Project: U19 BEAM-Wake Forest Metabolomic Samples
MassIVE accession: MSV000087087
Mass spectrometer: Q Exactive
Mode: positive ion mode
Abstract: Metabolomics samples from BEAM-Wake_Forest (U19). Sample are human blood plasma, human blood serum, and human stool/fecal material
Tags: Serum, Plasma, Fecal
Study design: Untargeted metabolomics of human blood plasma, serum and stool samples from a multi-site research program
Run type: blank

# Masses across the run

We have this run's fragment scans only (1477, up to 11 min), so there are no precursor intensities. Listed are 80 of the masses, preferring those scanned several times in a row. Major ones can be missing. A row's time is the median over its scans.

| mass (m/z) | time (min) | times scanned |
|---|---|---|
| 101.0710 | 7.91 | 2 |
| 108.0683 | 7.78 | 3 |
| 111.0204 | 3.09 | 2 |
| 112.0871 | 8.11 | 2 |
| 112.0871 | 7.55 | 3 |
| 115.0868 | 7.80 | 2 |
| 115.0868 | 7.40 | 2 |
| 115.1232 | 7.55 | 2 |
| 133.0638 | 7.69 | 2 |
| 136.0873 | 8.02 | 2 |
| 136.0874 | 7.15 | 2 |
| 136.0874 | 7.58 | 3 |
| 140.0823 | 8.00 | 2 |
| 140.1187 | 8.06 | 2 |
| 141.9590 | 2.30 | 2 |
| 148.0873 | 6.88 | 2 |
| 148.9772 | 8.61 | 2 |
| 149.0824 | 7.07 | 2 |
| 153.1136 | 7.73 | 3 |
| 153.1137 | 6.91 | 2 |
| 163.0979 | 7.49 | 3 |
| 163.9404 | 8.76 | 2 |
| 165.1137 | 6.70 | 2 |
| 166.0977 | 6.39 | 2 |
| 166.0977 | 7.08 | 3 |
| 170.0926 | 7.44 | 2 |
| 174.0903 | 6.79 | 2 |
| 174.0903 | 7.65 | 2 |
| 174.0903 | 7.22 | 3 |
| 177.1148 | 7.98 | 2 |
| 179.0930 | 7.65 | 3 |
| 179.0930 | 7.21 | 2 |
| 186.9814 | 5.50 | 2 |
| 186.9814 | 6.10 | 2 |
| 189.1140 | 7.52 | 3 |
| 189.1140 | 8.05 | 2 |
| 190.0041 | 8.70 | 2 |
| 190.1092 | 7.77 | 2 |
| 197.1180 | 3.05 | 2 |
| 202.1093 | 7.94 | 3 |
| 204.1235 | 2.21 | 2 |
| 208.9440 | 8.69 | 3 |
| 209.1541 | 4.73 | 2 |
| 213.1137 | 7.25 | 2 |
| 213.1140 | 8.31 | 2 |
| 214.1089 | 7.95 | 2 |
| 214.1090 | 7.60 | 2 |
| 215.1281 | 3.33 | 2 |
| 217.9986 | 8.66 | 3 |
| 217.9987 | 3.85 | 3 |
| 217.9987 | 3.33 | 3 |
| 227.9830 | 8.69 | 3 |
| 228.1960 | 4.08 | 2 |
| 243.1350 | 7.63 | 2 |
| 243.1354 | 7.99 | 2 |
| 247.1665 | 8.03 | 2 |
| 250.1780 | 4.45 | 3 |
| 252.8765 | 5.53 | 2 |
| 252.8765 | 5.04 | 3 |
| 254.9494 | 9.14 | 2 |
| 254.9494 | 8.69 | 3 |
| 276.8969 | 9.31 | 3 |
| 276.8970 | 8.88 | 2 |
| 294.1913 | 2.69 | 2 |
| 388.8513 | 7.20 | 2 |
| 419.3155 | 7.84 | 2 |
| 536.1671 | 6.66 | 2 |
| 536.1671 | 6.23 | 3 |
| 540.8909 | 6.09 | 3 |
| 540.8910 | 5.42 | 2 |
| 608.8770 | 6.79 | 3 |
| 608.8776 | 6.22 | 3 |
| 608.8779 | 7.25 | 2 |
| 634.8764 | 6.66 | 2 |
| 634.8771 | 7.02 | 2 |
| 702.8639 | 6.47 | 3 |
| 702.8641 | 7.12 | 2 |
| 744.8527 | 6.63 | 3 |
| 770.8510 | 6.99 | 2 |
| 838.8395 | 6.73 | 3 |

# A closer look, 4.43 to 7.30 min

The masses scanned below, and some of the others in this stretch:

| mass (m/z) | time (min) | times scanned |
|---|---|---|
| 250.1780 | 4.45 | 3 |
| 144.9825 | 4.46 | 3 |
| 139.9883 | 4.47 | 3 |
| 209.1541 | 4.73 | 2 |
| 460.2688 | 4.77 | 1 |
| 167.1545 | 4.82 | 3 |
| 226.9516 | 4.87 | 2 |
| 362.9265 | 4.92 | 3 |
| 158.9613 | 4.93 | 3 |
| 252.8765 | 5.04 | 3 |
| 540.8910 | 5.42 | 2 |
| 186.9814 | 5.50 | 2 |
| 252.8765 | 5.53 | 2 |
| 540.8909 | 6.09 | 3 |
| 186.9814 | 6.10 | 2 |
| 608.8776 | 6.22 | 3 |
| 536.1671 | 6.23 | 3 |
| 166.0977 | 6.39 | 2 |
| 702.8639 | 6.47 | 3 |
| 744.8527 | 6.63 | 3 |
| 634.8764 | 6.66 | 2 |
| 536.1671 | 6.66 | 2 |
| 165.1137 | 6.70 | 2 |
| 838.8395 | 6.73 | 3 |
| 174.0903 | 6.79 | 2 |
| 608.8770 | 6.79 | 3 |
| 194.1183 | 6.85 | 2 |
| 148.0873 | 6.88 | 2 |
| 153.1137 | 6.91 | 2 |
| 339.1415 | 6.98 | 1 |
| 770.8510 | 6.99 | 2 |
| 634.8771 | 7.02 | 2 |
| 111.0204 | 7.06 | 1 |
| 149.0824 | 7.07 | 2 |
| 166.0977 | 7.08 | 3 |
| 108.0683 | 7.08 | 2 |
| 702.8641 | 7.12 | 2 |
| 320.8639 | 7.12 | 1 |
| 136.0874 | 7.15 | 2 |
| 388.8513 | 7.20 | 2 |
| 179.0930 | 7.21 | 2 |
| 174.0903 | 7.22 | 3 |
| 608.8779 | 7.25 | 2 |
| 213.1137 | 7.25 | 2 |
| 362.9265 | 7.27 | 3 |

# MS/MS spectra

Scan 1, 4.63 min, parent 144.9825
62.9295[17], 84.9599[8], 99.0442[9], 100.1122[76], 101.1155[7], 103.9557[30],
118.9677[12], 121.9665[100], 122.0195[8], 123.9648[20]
Likely inorganic or metal-containing ion. This scan alone may not settle the call.

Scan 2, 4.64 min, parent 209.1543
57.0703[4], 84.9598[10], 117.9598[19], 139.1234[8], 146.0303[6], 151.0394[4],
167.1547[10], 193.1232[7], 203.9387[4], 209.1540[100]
The ion is C13H21O2+. This scan alone may not settle the call.

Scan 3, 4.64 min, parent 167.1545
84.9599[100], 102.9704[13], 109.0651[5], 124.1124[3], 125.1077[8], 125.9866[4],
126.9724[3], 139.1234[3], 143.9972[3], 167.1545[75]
Tentative composition C10H19N2+. This spectrum alone may not be enough to confirm it. Much of the strong signal is not assigned to this ion.

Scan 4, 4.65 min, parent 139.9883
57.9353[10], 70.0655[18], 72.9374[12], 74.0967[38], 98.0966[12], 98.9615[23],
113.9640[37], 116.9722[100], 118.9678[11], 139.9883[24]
Likely inorganic or metal-containing ion.

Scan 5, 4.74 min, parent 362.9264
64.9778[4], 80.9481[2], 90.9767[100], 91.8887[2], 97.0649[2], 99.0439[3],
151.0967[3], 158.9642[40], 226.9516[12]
Likely salt cluster ion.

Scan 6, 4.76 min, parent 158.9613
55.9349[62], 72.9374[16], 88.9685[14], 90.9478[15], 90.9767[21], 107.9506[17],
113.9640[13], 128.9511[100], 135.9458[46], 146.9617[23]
Likely salt cluster ion.

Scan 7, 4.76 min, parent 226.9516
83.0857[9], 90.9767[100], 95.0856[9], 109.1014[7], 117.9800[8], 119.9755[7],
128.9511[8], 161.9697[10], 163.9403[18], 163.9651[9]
Likely salt cluster ion.

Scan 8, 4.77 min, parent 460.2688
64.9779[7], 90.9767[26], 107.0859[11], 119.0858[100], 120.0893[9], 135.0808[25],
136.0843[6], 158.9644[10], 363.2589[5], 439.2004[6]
No annotation.

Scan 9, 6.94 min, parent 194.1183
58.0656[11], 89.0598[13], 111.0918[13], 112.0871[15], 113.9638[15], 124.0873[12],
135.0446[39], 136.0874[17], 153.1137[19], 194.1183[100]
Tentative composition C11H16NO2+. This scan alone may not settle the call.

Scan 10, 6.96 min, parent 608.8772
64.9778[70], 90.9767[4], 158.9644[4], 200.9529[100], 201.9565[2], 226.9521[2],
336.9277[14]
Likely inorganic or metal-containing ion.

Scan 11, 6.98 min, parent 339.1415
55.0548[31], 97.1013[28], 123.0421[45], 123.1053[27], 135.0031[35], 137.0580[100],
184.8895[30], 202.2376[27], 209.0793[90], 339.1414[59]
Tentative composition C15H24NaO7+.
Annotated peaks: 55.0548 C4H7+ | 97.1013 C7H13+ | 123.0421 C5H8NaO2+ | 137.0580 C6H10NaO2+ | 209.0793 C9H14NaO4+ (C6H10O3 lost) | 339.1414 C15H24NaO7+ (precursor)

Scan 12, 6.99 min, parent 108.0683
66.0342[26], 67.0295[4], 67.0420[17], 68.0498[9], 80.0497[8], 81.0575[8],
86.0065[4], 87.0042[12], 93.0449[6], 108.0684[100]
Mass differences fit HCN to 81.0575.

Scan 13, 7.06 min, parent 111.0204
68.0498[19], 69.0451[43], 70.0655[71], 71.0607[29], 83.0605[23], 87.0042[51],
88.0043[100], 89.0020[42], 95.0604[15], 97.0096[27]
No confident match or formula.

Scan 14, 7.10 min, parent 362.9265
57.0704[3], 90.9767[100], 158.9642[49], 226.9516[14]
Likely salt cluster ion.

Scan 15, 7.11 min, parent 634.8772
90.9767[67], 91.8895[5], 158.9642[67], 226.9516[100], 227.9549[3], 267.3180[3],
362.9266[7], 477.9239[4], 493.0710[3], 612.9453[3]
Likely salt cluster ion.

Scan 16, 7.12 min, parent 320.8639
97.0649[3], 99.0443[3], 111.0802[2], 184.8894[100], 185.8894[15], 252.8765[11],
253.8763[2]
Likely inorganic or metal-containing ion.

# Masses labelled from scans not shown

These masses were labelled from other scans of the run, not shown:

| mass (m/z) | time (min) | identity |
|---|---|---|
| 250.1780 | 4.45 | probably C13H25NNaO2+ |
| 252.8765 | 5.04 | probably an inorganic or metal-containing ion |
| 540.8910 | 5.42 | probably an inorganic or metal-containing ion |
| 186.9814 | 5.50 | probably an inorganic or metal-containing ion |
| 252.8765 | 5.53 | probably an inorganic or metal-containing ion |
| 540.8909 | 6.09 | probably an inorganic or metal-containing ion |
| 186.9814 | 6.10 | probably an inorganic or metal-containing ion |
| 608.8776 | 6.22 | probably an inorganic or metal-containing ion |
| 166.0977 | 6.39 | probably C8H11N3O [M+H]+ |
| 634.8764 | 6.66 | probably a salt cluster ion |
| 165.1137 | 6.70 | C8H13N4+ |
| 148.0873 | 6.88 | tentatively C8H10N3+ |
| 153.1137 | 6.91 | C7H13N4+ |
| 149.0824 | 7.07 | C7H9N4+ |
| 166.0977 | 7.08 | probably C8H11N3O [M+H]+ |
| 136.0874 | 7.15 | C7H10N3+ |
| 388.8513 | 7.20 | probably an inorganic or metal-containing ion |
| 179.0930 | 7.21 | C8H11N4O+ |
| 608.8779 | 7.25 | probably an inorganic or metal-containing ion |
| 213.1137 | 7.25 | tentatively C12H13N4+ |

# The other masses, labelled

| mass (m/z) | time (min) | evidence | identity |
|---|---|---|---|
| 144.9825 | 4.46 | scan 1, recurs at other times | probably an inorganic or metal-containing ion (perhaps background, or a peak's tail) |
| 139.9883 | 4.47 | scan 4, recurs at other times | probably an inorganic or metal-containing ion (perhaps background, or a peak's tail) |
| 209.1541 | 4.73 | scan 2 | probably C13H21O2+ |
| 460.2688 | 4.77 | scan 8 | unknown |
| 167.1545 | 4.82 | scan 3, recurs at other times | tentatively C10H19N2+ (the spectrum may be mixed) (perhaps background, or a peak's tail) |
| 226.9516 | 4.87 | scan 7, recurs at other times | probably a salt cluster ion (perhaps background, or a peak's tail) |
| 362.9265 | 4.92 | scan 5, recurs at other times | probably a salt cluster ion (perhaps background, or a peak's tail) |
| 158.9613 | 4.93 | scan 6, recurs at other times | probably a salt cluster ion (perhaps background, or a peak's tail) |
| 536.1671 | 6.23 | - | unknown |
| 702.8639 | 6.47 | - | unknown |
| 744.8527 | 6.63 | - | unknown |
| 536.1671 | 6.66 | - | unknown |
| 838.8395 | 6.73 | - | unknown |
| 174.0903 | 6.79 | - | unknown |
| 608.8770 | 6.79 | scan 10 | probably an inorganic or metal-containing ion |
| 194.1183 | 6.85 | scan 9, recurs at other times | tentatively C11H16NO2+ (perhaps background, or a peak's tail) |
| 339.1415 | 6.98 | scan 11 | tentatively C15H24NaO7+ |
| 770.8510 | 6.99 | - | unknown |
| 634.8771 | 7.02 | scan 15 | probably a salt cluster ion |
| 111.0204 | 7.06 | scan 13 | unknown |
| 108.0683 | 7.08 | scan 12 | unknown |
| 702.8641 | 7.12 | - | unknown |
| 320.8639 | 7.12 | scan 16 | probably an inorganic or metal-containing ion |
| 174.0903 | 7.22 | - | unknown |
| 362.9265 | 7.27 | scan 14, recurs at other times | probably a salt cluster ion (perhaps background, or a peak's tail) |